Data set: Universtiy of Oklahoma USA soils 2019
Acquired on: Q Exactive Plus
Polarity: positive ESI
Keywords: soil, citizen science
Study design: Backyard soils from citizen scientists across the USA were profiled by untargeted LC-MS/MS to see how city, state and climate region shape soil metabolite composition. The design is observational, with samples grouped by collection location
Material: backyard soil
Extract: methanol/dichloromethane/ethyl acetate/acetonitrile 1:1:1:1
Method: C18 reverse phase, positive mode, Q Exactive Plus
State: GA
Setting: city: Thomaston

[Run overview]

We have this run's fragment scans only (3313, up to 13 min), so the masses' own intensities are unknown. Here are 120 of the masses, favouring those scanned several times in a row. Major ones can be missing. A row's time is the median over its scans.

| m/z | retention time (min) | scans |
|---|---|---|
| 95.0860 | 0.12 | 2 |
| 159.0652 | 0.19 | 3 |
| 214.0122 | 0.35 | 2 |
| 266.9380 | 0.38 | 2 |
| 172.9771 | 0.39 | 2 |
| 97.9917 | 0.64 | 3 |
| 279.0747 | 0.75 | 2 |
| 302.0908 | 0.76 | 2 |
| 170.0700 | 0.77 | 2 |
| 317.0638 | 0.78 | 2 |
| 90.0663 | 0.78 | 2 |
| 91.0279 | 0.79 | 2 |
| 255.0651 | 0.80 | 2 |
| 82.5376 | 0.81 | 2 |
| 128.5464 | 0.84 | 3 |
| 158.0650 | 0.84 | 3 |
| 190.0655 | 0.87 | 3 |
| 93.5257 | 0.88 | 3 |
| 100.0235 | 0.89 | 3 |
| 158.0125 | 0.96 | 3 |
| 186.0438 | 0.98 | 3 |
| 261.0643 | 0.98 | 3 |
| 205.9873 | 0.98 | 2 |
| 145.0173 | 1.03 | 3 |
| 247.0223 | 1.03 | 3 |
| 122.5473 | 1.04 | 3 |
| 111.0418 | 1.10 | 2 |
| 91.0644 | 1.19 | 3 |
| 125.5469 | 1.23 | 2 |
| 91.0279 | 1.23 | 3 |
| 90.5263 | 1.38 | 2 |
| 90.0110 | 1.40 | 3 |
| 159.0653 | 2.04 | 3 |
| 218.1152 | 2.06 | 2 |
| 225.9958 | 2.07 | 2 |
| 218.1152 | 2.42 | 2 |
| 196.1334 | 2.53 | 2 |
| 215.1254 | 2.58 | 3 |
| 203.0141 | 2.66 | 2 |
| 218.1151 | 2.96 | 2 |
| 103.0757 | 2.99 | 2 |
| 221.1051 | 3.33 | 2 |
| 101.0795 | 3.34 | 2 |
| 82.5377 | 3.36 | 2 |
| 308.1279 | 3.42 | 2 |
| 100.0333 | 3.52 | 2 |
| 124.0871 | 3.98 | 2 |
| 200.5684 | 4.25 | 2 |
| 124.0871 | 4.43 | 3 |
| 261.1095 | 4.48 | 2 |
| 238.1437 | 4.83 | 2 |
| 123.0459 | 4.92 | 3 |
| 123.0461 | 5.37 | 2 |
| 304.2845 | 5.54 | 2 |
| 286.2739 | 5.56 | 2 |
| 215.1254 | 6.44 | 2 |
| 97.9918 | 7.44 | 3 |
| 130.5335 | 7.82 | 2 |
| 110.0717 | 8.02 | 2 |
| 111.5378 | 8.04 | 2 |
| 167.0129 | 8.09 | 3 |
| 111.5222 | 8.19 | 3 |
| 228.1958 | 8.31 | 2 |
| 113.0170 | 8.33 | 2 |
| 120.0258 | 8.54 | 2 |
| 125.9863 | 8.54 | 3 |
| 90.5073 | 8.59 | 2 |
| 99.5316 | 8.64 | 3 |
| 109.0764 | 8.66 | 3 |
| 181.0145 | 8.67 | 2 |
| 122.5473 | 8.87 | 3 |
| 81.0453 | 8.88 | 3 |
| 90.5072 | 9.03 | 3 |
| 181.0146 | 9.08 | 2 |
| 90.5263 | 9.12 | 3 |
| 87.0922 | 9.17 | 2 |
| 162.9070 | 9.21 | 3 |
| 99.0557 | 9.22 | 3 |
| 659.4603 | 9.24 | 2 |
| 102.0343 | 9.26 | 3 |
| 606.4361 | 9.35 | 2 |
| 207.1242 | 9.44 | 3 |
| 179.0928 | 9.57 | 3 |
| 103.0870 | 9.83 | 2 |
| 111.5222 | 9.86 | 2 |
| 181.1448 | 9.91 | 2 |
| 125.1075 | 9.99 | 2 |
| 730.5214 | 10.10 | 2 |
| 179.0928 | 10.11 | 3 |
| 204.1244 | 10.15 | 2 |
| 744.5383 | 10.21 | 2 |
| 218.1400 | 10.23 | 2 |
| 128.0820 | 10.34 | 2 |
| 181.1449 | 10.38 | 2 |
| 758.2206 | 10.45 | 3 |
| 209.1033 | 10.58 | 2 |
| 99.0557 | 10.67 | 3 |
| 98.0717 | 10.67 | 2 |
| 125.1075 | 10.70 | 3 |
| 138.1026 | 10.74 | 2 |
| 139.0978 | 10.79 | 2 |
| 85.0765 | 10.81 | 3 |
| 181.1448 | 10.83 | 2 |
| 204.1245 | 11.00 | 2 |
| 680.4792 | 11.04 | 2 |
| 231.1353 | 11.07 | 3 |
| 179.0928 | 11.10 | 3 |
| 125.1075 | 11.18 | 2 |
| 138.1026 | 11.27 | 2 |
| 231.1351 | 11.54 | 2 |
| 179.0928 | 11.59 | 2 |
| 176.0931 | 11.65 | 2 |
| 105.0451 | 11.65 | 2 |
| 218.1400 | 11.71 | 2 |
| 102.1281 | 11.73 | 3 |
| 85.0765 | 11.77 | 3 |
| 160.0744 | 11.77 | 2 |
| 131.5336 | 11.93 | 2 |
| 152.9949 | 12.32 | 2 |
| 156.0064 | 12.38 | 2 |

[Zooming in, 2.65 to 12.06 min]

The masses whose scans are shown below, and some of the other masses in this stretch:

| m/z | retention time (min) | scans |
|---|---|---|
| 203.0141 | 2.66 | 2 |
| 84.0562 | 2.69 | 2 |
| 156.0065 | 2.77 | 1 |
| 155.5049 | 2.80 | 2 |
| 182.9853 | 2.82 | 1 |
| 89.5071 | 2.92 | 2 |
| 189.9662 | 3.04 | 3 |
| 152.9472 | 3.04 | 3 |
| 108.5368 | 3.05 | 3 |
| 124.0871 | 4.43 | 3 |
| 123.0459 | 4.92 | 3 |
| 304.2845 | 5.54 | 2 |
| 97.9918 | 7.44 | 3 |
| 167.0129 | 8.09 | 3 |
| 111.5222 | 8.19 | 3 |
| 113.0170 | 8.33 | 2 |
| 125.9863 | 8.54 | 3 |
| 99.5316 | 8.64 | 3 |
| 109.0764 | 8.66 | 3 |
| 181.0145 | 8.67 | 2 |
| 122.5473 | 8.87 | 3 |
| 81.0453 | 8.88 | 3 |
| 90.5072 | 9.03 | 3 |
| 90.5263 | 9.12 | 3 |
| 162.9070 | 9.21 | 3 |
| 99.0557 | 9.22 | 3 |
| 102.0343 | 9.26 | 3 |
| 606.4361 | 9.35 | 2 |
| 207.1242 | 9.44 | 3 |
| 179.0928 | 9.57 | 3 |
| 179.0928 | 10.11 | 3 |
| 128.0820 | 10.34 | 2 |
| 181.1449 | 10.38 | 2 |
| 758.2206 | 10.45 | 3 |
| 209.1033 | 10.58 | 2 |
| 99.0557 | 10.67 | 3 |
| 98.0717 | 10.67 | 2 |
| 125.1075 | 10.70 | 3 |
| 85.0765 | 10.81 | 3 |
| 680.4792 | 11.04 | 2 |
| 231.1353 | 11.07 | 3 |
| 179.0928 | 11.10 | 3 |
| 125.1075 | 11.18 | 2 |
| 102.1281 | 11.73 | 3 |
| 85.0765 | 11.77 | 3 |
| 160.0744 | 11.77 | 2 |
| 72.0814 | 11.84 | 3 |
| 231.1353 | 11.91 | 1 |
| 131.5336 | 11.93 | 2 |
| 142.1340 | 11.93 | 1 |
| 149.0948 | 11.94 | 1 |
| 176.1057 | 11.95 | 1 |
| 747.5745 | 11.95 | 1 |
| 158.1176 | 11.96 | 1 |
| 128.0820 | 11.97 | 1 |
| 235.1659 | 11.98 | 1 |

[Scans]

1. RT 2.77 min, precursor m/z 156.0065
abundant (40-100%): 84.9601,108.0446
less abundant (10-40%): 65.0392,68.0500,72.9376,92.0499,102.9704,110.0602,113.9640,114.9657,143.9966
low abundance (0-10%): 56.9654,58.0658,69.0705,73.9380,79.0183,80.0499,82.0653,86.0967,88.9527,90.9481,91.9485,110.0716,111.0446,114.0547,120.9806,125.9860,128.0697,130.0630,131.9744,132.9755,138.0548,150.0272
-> Reads as inorganic or metal-containing ion. A better scan would help confirm this.

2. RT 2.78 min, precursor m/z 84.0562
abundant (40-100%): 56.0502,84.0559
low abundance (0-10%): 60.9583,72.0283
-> C3H6N3+; most likely C3H5N3 as [M+H]+. No structure assigned.

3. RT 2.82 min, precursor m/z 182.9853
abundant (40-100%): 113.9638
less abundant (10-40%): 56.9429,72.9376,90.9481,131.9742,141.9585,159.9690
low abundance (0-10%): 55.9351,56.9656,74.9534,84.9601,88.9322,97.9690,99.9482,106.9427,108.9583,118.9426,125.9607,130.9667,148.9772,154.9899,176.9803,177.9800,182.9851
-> Reads as inorganic or metal-containing ion.

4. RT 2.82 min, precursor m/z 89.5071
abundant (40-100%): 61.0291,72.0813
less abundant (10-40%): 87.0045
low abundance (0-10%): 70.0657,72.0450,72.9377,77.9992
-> No formula scored well. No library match.

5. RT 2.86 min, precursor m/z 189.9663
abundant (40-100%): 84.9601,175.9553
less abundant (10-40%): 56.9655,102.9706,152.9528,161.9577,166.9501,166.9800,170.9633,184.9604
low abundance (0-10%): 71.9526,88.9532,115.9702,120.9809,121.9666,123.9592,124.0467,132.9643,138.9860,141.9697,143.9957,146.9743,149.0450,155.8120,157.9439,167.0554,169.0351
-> Reads as inorganic or metal-containing ion.

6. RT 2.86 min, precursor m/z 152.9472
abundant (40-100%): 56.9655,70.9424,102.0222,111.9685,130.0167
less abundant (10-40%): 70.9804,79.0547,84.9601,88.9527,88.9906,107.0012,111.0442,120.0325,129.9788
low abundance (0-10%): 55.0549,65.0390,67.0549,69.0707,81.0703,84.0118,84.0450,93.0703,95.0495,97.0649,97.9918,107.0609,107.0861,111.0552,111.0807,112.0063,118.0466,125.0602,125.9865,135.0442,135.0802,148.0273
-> No formula scored well. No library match.

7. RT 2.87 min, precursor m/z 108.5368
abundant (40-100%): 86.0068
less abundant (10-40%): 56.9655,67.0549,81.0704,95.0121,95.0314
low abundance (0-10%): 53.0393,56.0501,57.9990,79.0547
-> No formula scored well. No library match.

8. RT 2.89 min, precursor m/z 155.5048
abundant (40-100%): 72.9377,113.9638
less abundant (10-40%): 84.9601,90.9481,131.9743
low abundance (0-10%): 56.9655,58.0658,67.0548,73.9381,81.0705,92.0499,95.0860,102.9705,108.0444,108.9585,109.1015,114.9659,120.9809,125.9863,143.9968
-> Reads as inorganic or metal-containing ion.

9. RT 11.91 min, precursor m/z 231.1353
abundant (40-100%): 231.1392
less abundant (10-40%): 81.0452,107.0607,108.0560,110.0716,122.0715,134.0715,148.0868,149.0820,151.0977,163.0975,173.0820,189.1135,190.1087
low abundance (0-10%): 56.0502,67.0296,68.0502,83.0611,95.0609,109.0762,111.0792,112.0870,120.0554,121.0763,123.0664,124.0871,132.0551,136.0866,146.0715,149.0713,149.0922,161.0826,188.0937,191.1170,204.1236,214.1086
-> Neutral losses: NH3 to 214.1086. Tentative formulas, best first: C11H15N6+, score 0.70. Assuming C11H15N6+: fragment formulas: 214.1086 C11H12N5+, 190.1087 C9H12N5+, 189.1135 C10H13N4+, 188.0937 C9H10N5+, 173.0820 C9H9N4+, 163.0975 C8H11N4+, 161.0826 C8H9N4+, 151.0977 C7H11N4+, 149.0820 C7H9N4+, 148.0868 C8H10N3+, 146.0715 C8H8N3+, 136.0866 C7H10N3+, 134.0715 C7H8N3+, 132.0551 C7H6N3+, 124.0871 C6H10N3+, 123.0664 C5H7N4+, 122.0715 C6H8N3+, 121.0763 C7H9N2+, 120.0554 C6H6N3+, 112.0870 C5H10N3+, 110.0716 C5H8N3+, 109.0762 C6H9N2+, 108.0560 C5H6N3+, 107.0607 C6H7N2+, 95.0609 C5H7N2+, 83.0611 C4H7N2+, 81.0452 C4H5N2+, 68.0502 C4H6N+, 67.0296 C3H3N2+, 56.0502 C3H6N+. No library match.

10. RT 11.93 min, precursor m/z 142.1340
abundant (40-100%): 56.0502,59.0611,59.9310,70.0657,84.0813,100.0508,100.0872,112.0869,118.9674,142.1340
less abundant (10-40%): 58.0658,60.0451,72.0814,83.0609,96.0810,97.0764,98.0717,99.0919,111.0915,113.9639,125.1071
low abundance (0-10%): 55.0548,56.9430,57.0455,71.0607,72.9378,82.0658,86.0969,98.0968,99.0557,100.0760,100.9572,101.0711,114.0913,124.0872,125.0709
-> Ion formula C7H16N3+; adduct and structure open.
Peak formulas, by exact mass:
m/z 142.1340 precursor
m/z 125.1071 C7H13N2+
m/z 112.0869 C5H10N3+
m/z 111.0915 C6H11N2+
m/z 100.0872 C4H10N3+
m/z 99.0919 C5H11N2+
m/z 98.0968 C6H12N+
m/z 98.0717 C4H8N3+
m/z 97.0764 C5H9N2+
m/z 96.0810 C6H10N+
m/z 86.0969 C5H12N+
m/z 84.0813 C5H10N+
m/z 83.0609 C4H7N2+
m/z 82.0658 C5H8N+
m/z 72.0814 C4H10N+
m/z 71.0607 C3H7N2+
m/z 70.0657 C4H8N+
m/z 59.0611 C2H7N2+
m/z 58.0658 C3H8N+
m/z 57.0455 C2H5N2+
m/z 56.0502 C3H6N+
m/z 55.0548 C4H7+

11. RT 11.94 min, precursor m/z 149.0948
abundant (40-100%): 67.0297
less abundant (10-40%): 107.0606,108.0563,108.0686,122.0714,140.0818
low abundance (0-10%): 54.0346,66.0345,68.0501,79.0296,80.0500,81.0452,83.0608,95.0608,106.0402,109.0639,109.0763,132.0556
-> Small ions: 107.0606 C6H7N2+, 81.0452 C4H5N2+. No formula scored well. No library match.

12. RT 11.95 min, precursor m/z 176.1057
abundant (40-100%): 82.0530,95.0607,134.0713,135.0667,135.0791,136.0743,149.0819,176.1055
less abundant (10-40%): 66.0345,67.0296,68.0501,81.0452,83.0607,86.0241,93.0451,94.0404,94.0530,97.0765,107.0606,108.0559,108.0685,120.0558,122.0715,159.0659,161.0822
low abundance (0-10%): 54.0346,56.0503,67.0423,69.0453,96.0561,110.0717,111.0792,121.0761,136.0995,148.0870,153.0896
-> Small ions: 148.0870 C8H10N3+, 134.0713 C7H8N3+, 107.0606 C6H7N2+, 68.0501 C4H6N+, 66.0345 C4H4N+. No formula scored well. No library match.

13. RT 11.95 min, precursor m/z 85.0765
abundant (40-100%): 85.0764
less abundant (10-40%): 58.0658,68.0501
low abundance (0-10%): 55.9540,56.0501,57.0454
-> C4H9N2+; most likely C4H8N2 as [M+H]+. No structure assigned.
Structure candidates for C4H8N2 [M+H]+, most likely first:
4-aminobutanenitrile, N#CCCCN 6%
2-methylpropane-1,3-diimine, CC(C=N)C=N 4%
not listed 90%
Peak formulas, by exact mass:
m/z 85.0764 precursor
m/z 68.0501 C4H6N+
m/z 58.0658 C3H8N+
m/z 57.0454 C2H5N2+
m/z 56.0501 C3H6N+

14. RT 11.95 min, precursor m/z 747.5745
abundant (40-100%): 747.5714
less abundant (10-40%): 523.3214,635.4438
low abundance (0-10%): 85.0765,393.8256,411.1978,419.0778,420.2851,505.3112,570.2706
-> Small ions: 85.0765 C4H9N2+. Tentative formulas, best first: C52H75O3+, score 0.09. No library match.

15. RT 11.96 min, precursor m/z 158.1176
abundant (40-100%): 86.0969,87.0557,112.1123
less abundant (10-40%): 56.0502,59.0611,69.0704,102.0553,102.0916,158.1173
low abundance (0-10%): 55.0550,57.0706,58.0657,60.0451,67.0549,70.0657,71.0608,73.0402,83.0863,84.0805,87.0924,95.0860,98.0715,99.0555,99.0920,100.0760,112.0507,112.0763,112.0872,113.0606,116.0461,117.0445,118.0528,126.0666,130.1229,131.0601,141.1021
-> C8H16NO2+; most likely C8H15NO2 as [M+H]+. No structure assigned.
Structure candidates for C8H15NO2 [M+H]+, most likely first:
2-(ethenylamino)-4-methylpentanoic acid, C=CNC(CC(C)C)C(=O)O 13%
2-methyl-4-(2-methylpropyl)-1,3-oxazolidin-5-one, CC(C)CC1NC(C)OC1=O 4%
not listed 83%
Peak formulas, by exact mass:
m/z 158.1173 precursor
m/z 130.1229 C7H16NO+
m/z 112.1123 C7H14N+
m/z 102.0916 C5H12NO+
m/z 102.0553 C4H8NO2+
m/z 100.0760 C5H10NO+
m/z 86.0969 C5H12N+
m/z 70.0657 C4H8N+
m/z 69.0704 C5H9+
m/z 57.0706 C4H9+
m/z 56.0502 C3H6N+

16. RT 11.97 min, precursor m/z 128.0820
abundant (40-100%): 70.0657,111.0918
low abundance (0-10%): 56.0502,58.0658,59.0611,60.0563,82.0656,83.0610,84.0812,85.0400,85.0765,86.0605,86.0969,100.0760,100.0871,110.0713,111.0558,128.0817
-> Tentative composition C5H10N3O+. Much of the strong signal is not assigned to this ion.

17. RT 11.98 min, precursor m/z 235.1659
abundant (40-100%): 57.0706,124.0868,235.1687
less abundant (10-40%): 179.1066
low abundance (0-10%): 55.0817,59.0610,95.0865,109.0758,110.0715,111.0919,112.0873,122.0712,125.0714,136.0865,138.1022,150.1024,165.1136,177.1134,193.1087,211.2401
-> Small ions: 150.1024 C8H12N3+, 138.1022 C7H12N3+, 124.0868 C6H10N3+, 122.0712 C6H8N3+, 95.0865 C7H11+, 59.0610 C2H7N2+, 57.0706 C4H9+. No formula scored well. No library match.

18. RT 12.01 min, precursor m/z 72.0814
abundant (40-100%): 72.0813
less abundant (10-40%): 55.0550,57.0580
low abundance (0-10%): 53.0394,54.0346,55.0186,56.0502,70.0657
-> C4H10N+; most likely C4H9N as [M+H]+. No structure assigned.
Structure candidates, most likely first:
Pyrrolidine, C1CCNC1 as [M+H]+ 42%
1-amino-2-methylpropan-2-ol, CC(C)(O)CN as [M+H-H2O]+ 5%
not listed 53%
Peak formulas, by exact mass:
m/z 72.0813 precursor
m/z 56.0502 C3H6N+
m/z 55.0550 C4H7+

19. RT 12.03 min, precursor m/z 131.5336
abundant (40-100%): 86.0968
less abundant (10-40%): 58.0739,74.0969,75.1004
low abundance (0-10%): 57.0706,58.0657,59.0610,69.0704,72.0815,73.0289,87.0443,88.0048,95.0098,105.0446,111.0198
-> No formula scored well. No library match.

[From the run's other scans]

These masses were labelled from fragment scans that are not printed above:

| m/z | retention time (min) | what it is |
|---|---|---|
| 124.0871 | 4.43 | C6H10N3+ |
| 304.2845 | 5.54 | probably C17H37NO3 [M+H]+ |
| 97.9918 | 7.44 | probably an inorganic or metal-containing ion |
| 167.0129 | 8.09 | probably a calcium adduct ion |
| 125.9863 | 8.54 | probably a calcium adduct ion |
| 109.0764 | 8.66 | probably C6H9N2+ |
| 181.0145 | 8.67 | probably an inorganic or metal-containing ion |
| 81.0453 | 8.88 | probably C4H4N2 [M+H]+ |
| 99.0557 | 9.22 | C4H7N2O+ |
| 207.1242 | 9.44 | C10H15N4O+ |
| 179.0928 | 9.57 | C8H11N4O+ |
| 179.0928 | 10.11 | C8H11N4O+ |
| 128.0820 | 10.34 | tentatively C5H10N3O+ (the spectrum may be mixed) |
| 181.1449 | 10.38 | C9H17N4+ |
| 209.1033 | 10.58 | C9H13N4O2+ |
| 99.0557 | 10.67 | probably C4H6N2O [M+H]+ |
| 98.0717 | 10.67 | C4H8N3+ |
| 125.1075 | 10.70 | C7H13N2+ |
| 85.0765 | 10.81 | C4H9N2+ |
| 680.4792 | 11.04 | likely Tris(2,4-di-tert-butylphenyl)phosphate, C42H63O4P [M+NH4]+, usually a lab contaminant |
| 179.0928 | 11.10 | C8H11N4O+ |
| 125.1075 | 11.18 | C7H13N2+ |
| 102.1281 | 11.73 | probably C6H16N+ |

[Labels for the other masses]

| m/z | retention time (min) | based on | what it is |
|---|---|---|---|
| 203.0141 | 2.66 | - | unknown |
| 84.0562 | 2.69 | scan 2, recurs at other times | probably C3H5N3 [M+H]+ (perhaps background, or a peak's tail) |
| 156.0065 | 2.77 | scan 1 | probably an inorganic or metal-containing ion |
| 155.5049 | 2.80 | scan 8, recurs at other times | probably an inorganic or metal-containing ion (perhaps background, or a peak's tail) |
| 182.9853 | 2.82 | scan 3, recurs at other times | probably an inorganic or metal-containing ion (perhaps background, or a peak's tail) |
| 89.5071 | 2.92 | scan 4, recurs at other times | unknown (perhaps background, or a peak's tail) |
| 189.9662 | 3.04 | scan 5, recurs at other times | probably an inorganic or metal-containing ion (perhaps background, or a peak's tail) |
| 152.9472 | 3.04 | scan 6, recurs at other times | unknown (perhaps background, or a peak's tail) |
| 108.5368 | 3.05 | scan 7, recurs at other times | unknown (perhaps background, or a peak's tail) |
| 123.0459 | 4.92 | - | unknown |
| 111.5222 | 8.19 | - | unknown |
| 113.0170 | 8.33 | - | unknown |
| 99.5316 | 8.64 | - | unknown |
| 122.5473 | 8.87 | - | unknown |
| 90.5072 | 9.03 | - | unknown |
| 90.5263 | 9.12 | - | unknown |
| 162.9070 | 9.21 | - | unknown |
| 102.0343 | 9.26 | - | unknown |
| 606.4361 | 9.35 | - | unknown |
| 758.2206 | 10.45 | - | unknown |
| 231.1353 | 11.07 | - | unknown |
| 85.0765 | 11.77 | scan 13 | probably C4H8N2 [M+H]+ |
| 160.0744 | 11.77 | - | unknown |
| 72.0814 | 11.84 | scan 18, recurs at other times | probably C4H9N [M+H]+ (perhaps background, or a peak's tail) |
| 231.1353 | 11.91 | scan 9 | unknown |
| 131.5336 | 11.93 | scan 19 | unknown |
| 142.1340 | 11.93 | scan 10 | C7H16N3+ |
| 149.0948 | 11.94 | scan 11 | unknown |
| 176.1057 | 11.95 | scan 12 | unknown |
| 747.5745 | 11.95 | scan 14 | unknown |
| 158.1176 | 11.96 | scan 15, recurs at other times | probably C8H15NO2 [M+H]+ (perhaps background, or a peak's tail) |
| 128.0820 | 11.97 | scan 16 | tentatively C5H10N3O+ (the spectrum may be mixed) |
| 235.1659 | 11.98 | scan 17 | unknown |